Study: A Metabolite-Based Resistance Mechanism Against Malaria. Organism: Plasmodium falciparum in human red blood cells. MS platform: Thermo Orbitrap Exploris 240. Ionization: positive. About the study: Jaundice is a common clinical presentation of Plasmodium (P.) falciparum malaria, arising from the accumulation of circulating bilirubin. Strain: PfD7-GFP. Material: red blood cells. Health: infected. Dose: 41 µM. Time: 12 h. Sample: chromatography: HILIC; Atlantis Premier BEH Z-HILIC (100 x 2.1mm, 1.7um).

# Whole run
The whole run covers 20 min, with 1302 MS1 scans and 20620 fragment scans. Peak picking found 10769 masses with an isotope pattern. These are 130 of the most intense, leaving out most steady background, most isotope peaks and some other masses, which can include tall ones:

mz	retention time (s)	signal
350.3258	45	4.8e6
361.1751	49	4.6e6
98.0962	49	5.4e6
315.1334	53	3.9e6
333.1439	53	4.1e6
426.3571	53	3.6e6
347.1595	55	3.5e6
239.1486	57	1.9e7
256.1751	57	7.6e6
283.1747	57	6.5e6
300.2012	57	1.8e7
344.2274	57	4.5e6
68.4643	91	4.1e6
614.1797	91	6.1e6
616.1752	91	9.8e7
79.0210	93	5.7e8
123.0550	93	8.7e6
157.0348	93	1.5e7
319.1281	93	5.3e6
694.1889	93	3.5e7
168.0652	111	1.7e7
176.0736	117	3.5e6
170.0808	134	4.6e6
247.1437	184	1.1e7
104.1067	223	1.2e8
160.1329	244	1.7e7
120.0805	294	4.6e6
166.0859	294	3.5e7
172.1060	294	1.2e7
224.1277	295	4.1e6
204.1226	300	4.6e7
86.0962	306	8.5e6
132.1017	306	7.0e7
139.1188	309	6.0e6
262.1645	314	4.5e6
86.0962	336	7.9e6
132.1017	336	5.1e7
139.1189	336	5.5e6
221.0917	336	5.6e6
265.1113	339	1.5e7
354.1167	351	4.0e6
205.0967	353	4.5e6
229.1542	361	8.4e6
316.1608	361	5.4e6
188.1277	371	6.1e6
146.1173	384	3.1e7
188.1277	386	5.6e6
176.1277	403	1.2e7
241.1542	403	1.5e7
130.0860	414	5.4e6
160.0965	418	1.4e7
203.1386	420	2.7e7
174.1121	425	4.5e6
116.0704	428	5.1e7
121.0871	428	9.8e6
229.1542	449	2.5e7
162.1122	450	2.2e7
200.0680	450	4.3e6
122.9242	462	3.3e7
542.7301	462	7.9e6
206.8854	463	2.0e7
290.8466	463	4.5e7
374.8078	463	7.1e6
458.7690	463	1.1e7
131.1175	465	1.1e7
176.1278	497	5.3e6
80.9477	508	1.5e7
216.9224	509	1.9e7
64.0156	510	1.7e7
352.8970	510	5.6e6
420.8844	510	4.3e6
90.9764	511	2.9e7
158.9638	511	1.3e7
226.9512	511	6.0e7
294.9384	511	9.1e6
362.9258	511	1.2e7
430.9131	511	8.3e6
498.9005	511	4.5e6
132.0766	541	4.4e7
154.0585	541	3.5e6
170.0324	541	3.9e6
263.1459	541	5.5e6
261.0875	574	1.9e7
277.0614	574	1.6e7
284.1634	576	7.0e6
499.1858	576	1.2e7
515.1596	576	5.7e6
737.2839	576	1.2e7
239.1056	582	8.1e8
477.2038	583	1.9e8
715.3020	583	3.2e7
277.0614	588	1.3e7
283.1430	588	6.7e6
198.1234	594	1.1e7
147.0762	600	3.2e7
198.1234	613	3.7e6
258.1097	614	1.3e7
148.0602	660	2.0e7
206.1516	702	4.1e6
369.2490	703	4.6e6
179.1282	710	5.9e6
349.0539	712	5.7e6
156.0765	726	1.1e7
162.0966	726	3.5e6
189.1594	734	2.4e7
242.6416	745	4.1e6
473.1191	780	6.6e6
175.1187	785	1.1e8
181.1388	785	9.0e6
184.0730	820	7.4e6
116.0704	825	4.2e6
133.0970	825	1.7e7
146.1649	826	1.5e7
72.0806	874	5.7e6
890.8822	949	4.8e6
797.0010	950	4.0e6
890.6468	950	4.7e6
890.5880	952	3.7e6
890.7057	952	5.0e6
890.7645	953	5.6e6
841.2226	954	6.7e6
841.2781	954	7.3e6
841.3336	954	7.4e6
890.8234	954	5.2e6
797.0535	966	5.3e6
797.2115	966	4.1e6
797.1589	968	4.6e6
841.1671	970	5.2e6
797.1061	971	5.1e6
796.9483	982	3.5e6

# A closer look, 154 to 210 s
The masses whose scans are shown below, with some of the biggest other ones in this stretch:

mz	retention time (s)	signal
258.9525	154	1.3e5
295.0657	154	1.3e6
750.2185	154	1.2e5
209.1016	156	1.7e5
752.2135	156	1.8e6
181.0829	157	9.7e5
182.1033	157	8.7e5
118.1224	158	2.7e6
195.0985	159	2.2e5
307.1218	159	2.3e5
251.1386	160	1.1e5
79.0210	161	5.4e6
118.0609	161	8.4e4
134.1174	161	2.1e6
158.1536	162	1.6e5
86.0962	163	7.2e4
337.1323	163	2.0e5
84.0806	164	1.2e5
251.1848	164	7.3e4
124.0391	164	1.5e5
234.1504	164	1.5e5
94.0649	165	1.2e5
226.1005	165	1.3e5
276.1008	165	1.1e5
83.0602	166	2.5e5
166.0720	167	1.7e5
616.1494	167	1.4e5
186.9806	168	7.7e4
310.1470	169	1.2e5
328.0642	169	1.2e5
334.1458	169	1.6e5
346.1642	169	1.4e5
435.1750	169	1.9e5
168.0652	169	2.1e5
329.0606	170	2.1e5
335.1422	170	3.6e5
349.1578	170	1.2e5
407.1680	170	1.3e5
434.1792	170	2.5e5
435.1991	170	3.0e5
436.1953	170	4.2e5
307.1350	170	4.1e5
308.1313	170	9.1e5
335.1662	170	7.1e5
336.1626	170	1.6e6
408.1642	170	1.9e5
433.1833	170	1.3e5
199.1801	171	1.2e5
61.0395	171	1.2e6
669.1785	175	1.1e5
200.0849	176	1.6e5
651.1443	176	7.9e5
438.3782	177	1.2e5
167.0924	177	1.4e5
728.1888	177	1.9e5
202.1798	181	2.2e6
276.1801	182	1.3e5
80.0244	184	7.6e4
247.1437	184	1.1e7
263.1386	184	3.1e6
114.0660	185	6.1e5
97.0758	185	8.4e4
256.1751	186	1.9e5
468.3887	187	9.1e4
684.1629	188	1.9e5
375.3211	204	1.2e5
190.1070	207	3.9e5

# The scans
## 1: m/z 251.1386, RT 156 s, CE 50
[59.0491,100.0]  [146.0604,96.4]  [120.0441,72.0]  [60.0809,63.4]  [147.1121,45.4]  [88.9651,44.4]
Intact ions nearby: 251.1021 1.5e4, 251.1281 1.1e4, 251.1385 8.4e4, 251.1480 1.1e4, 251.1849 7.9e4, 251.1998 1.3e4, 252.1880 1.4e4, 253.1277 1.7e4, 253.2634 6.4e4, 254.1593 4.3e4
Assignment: Ion formula probably C13H19N2O3+. The spectrum may be mixed.
Peak formulas, by exact mass: 59.0491 C3H7O+ (loss of C10H12N2O2); 60.0809 C3H10N+ (loss of C10H9NO3); 120.0441 C7H6NO+ (loss of C6H13NO2); 146.0604 C9H8NO+ (loss of C4H11NO2); 147.1121 C6H15N2O2+ (loss of C7H4O)

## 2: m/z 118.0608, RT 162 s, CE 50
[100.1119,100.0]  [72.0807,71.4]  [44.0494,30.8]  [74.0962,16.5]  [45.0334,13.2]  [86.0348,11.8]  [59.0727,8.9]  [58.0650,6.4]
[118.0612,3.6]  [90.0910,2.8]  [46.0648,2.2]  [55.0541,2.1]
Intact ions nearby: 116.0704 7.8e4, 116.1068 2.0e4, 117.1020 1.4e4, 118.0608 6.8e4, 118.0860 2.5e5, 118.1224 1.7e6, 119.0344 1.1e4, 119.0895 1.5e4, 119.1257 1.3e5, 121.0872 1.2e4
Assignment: Ion formula probably C3H8N3O2+. The call may need more than this one scan. The spectrum may be mixed.

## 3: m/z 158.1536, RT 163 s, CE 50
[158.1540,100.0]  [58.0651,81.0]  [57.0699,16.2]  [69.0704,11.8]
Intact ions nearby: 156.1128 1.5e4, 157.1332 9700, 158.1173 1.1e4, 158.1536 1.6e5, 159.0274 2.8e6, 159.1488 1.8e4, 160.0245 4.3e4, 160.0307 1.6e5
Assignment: Ion C9H20NO+, likely [M+H]+ of C9H19NO; structure open.
Structure candidates for C9H19NO [M+H]+, most likely first: 2,2,6,6-Tetramethyl-4-piperidinol, CC1(C)CC(O)CC(C)(C)N1, p=45%; CNC(C)C(O)C1CCCC1 (in silico), p=3%; not listed, p=52%
Peak formulas, by exact mass: 57.0699 C4H9+ (loss of C5H11NO); 58.0651 C3H8N+ (loss of C6H12O); 69.0704 C5H9+ (loss of C4H11NO); 158.1540 C9H20NO+ (precursor)

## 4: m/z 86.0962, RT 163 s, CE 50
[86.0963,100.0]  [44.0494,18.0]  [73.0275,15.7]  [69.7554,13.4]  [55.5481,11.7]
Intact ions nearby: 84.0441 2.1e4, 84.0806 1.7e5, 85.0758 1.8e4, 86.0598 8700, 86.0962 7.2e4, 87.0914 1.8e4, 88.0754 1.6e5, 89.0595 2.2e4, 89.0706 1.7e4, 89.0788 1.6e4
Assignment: Ion formula C5H12N+; adduct and structure open. This scan alone may not settle the call.

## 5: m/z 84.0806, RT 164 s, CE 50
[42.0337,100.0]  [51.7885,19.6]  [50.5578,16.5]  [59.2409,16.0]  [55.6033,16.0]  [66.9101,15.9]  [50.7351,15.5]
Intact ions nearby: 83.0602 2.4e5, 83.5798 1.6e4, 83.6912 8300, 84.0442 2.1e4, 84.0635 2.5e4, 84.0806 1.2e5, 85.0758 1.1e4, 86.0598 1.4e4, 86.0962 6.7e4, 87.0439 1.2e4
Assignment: Ion formula C5H10N+; adduct and structure open. This scan alone may not settle the call.
Structure candidates for C5H9N [M+H]+, most likely first: Pentanenitrile, CCCCC#N, p=7%; Isovaleronitrile, CC(C)CC#N, p=3%; not listed, p=90%
Peak formulas, by exact mass: 42.0337 C2H4N+ (loss of C3H6)

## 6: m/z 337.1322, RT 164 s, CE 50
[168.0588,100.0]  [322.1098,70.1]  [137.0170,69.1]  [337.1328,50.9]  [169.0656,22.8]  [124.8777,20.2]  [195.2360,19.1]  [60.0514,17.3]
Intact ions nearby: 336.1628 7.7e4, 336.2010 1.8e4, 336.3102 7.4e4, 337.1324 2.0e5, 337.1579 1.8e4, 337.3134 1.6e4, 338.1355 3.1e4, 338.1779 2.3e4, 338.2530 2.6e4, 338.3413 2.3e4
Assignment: Ion C15H21N4O3S+, likely [M+H]+ of C15H20N4O3S; structure open.
Structure candidates for C15H20N4O3S [M+H]+, most likely first: CN(Cc1cn2ccsc2n1)C(=O)NC1CCC(C(=O)O)CC1 (in silico), p=14%; not listed, p=86%
Peak formulas, by exact mass: 137.0170 C6H5N2S+; 168.0588 C7H10N3S+ (loss of C8H11NO3); 169.0656 C12H9O+ (loss of C3H12N4O2S); 322.1098 C14H18N4O3S+•; 337.1328 C15H21N4O3S+ (precursor)

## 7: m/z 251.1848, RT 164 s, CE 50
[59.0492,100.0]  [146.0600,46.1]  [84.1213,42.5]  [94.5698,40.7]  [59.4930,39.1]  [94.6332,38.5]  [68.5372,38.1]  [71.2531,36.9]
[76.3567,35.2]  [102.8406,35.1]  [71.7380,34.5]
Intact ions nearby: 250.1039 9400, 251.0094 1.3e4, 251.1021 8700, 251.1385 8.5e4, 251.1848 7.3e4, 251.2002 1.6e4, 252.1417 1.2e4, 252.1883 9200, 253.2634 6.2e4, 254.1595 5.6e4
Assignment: Ion formula C12H27O5+; adduct and structure open. This scan alone may not settle the call. Much of the strong signal is not assigned to this ion. The spectrum may be mixed.

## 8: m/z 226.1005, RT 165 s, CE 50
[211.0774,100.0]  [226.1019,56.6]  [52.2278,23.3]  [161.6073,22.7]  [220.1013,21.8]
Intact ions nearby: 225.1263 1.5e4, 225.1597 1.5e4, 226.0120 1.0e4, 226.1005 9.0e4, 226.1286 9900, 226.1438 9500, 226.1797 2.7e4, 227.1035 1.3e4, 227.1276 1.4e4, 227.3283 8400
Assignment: Ion C10H16N3OS+, likely [M+H]+ of C10H15N3OS; structure open. This scan alone may not settle the call.
Peak formulas, by exact mass: 211.0774 C9H13N3OS+•; 226.1019 C10H16N3OS+ (precursor)

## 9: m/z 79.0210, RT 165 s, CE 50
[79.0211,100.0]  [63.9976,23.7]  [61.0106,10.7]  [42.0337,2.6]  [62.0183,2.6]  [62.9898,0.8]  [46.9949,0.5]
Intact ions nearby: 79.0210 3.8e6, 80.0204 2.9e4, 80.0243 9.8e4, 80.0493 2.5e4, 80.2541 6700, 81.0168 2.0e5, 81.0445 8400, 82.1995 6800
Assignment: [M+H]+ of C2H6OS, probably Dimethyl sulfoxide, C[S+](C)[O-].
Structure candidates for C2H6OS [M+H]+, most likely first: Dimethyl sulfoxide, C[S+](C)[O-], p=78%; not listed, p=22%
Peak formulas, by exact mass: 61.0106 C2H5S+ (loss of H2O); 79.0211 C2H7OS+ (precursor)

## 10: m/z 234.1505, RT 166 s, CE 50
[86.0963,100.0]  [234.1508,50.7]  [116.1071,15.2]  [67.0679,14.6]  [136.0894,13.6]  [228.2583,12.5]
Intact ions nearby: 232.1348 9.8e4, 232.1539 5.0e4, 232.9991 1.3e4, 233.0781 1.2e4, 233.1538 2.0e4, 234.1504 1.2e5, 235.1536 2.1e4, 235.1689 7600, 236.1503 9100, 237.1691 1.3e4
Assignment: Ion formula probably C11H22NO4+. The selected precursor is its M+2 isotope peak.

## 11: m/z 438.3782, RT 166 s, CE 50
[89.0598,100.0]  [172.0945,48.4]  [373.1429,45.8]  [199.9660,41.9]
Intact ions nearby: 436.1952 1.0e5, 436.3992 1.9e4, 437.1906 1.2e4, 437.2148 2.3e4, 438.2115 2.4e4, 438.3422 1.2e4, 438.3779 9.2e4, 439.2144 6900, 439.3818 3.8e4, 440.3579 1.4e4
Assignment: Ion formula probably C23H52NO6+. This scan alone may not settle the call. Much of the strong signal is not assigned to this ion.

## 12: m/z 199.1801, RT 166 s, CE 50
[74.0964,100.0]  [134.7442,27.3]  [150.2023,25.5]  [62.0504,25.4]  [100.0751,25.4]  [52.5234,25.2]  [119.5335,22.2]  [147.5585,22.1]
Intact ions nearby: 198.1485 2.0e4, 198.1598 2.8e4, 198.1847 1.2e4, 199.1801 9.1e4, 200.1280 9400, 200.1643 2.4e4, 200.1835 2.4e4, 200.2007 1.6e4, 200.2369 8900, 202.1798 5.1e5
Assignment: Ion C11H23N2O+, likely [M+H]+ of C11H22N2O; structure open. Much of the strong signal is not assigned to this ion.

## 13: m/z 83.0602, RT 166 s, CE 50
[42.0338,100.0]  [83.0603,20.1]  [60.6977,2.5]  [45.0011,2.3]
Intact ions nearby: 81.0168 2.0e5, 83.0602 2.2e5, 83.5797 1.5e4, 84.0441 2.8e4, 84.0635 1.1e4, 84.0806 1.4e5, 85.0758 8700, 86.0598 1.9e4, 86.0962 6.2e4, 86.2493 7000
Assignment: Ion formula C4H7N2+; adduct and structure open. This scan alone may not settle the call.
Peak formulas, by exact mass: 42.0338 C2H4N+ (loss of C2H3N); 83.0603 C4H7N2+ (precursor)

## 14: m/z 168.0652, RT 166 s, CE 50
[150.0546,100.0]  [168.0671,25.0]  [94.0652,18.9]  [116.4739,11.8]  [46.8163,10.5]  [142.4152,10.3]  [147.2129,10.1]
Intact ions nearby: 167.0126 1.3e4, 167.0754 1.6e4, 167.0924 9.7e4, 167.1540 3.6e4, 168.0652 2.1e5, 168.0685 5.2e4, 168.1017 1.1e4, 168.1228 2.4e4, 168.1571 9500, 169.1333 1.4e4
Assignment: Ion C8H10NO3+, likely [M+H]+ of C8H9NO3; structure open.
Peak formulas, by exact mass: 94.0652 C6H8N+ (loss of C2H2O3); 150.0546 C8H8NO2+ (loss of H2O); 168.0671 C8H10NO3+ (precursor)

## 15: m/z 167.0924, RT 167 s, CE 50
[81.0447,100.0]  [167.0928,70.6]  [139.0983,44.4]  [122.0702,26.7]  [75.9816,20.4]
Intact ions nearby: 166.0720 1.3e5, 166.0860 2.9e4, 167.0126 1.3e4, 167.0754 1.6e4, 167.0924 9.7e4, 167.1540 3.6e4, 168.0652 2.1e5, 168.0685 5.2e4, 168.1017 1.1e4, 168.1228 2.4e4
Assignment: Tentatively 4-amino-5-formamidomethyl-2-methylpyrimidine, Cc1ncc(CNC=O)c(N)n1 (C7H10N4O, [M+H]+).
Structure candidates for C7H10N4O [M+H]+, most likely first: 4-amino-5-formamidomethyl-2-methylpyrimidine, Cc1ncc(CNC=O)c(N)n1, p=65%; not listed, p=35%
Peak formulas, by exact mass: 81.0447 C4H5N2+ (loss of C3H6N2O); 122.0702 C6H8N3+ (loss of CH3NO); 139.0983 C6H11N4+ (loss of CO); 167.0928 C7H11N4O+ (precursor)

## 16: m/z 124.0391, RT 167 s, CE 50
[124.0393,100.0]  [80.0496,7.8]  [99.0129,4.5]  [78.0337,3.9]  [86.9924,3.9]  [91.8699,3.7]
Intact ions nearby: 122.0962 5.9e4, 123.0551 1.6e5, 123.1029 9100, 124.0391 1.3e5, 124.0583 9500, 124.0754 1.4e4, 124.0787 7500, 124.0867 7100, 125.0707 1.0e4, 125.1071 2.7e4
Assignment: Ion formula C6H6NO2+; adduct and structure open. Possibly formed in the source.

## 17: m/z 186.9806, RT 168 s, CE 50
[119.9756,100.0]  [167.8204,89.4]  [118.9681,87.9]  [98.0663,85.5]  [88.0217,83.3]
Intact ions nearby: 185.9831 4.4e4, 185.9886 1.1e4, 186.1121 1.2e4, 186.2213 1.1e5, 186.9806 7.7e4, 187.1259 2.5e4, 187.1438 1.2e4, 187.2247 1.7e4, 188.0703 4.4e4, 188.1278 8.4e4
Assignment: Likely inorganic or metal-containing ion.

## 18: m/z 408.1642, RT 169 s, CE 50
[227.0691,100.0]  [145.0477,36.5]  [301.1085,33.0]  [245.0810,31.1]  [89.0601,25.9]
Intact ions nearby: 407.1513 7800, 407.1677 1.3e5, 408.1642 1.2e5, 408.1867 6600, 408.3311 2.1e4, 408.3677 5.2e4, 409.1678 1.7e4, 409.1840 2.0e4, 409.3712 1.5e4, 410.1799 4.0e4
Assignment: Ion C20H26NO8+, likely [M+NH4]+ of C20H22O8; structure open.
Peak formulas, by exact mass: 89.0601 C4H9O2+; 227.0691 C14H11O3+ (loss of C6H15NO5); 245.0810 C14H13O4+ (loss of C6H13NO4)

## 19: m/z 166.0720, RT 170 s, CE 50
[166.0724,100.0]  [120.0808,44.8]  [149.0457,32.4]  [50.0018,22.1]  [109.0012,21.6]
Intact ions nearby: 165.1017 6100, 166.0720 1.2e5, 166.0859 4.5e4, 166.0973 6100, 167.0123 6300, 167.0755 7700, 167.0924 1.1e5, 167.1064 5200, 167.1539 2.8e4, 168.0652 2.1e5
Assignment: Ion formula C6H8N5O+; adduct and structure open. This scan alone may not settle the call.

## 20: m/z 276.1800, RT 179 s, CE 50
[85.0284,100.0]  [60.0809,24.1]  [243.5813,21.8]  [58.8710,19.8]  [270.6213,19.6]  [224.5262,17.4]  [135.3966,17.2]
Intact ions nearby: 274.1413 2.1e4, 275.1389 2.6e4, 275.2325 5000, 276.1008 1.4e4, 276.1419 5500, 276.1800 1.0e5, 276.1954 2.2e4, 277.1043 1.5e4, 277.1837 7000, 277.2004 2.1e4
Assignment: Ion formula C13H26NO5+; adduct and structure open.
Peak formulas, by exact mass: 60.0809 C3H10N+; 85.0284 C4H5O2+ (loss of C9H21NO3)

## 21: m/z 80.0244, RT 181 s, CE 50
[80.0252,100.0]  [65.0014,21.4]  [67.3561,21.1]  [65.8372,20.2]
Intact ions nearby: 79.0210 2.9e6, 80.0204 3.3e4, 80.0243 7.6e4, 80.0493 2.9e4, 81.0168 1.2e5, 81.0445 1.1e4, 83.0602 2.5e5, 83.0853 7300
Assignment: Ion formula C2H7OS+; adduct and structure open. The selected precursor is its M+1 isotope peak.

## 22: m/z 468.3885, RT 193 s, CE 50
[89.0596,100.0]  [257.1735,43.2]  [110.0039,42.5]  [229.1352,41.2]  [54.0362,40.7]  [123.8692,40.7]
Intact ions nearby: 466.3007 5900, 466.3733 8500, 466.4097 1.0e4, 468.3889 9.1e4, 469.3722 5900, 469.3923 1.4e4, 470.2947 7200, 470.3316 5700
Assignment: Ion formula probably C24H54NO7+. This scan alone may not settle the call. Much of the strong signal is not assigned to this ion.

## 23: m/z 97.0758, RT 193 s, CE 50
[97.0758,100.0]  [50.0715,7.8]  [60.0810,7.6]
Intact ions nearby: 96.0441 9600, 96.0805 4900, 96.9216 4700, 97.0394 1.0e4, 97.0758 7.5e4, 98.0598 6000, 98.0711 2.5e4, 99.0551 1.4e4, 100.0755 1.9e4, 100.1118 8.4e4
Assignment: Ion formula C5H9N2+; adduct and structure open. This scan alone may not settle the call.

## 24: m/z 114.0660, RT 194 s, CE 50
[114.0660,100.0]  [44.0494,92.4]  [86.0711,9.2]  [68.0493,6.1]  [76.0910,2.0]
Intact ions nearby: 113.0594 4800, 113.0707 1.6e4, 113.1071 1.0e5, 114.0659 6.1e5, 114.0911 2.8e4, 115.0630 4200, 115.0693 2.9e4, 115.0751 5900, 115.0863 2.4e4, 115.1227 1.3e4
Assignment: [M+H]+ of C4H7N3O, probably Creatinine, CN1CC(=O)NC1=N.
Structure candidates for C4H7N3O [M+H]+, most likely first: Creatinine, CN1CC(=O)NC1=N, p=85%; not listed, p=15%
Peak formulas, by exact mass: 44.0494 C2H6N+ (loss of C2H2N2O); 86.0711 C3H8N3+ (loss of CO); 114.0660 C4H8N3O+ (precursor)

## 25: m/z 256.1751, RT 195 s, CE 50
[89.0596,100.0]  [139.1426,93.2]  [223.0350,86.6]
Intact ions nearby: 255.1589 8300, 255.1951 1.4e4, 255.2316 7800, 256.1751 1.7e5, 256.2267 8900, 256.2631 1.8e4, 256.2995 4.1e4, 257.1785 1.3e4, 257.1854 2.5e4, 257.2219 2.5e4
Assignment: Ion formula C10H26NO6+; adduct and structure open. Another ion of the same compound would help confirm this.

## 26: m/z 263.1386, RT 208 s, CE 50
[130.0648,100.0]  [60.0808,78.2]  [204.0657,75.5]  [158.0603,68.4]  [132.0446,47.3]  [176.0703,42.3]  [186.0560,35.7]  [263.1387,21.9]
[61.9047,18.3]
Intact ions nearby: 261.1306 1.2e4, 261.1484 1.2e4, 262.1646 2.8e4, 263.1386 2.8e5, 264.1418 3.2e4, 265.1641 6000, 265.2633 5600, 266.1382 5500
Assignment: Ion formula C14H19N2O3+; adduct and structure open.
Peak formulas, by exact mass: 60.0808 C3H10N+; 130.0648 C9H8N+ (loss of C5H11NO3); 132.0446 C8H6NO+ (loss of C6H13NO2); 158.0603 C10H8NO+ (loss of C4H11NO2); 176.0703 C10H10NO2+ (loss of C4H9NO); 204.0657 C11H10NO3+ (loss of C3H9N); 263.1387 C14H19N2O3+ (precursor)

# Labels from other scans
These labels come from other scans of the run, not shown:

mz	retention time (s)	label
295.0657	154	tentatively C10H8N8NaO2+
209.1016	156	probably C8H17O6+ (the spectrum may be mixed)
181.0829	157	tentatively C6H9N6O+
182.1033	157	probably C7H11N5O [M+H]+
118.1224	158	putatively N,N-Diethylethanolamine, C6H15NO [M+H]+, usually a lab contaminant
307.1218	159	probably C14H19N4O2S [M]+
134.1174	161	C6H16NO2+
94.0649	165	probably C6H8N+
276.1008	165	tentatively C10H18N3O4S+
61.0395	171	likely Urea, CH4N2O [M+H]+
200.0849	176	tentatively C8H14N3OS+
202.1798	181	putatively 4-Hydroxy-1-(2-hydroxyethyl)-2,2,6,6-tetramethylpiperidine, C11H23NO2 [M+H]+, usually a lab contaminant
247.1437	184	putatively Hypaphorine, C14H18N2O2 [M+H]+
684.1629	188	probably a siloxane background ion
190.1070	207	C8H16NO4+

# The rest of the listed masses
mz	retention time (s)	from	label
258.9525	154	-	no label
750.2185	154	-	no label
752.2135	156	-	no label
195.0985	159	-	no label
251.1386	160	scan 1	tentatively C13H19N2O3+ (the spectrum may be mixed)
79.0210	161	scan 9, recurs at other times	likely Dimethyl sulfoxide, C2H6OS [M+H]+, usually a lab contaminant (perhaps background, or a peak's tail)
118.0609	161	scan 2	tentatively C3H8N3O2+ (the spectrum may be mixed)
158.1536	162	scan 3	probably C9H19NO [M+H]+
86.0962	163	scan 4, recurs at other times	probably C5H12N+ (perhaps background, or a peak's tail)
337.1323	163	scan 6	probably C15H20N4O3S [M+H]+
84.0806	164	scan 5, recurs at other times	probably C5H10N+ (perhaps background, or a peak's tail)
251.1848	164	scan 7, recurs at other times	probably C12H27O5+ (the spectrum may be mixed) (perhaps background, or a peak's tail)
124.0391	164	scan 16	probably C6H6NO2+
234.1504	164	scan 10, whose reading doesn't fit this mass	no label
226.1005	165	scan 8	probably C10H15N3OS [M+H]+
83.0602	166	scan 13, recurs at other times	probably C4H7N2+ (perhaps background, or a peak's tail)
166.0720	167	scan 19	probably C6H8N5O+
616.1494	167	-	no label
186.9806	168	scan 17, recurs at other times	probably an inorganic or metal-containing ion (perhaps background, or a peak's tail)
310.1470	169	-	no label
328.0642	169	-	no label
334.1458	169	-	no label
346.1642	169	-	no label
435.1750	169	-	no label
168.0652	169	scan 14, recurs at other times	probably C8H9NO3 [M+H]+ (perhaps background, or a peak's tail)
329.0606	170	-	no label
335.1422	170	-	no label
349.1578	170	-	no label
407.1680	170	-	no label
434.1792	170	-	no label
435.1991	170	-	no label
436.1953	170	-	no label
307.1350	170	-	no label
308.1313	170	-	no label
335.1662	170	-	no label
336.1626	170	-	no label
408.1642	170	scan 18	probably C20H22O8 [M+NH4]+
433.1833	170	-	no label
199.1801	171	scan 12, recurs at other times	probably C11H22N2O [M+H]+ (the spectrum may be mixed) (perhaps background, or a peak's tail)
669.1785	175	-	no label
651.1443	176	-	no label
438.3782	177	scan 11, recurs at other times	tentatively C23H52NO6+ (the spectrum may be mixed) (perhaps background, or a peak's tail)
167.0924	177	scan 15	tentatively 4-amino-5-formamidomethyl-2-methylpyrimidine, C7H10N4O [M+H]+
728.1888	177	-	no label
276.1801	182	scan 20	C13H26NO5+
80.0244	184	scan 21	perhaps an isotope peak of C2H7OS+
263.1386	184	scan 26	C14H19N2O3+
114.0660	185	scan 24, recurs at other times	likely Creatinine, C4H7N3O [M+H]+ (perhaps background, or a peak's tail)
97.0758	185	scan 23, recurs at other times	probably C5H9N2+ (perhaps background, or a peak's tail)
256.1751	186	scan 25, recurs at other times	probably C10H26NO6+ (perhaps background, or a peak's tail)
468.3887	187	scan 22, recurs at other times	tentatively C24H54NO7+ (the spectrum may be mixed) (perhaps background, or a peak's tail)
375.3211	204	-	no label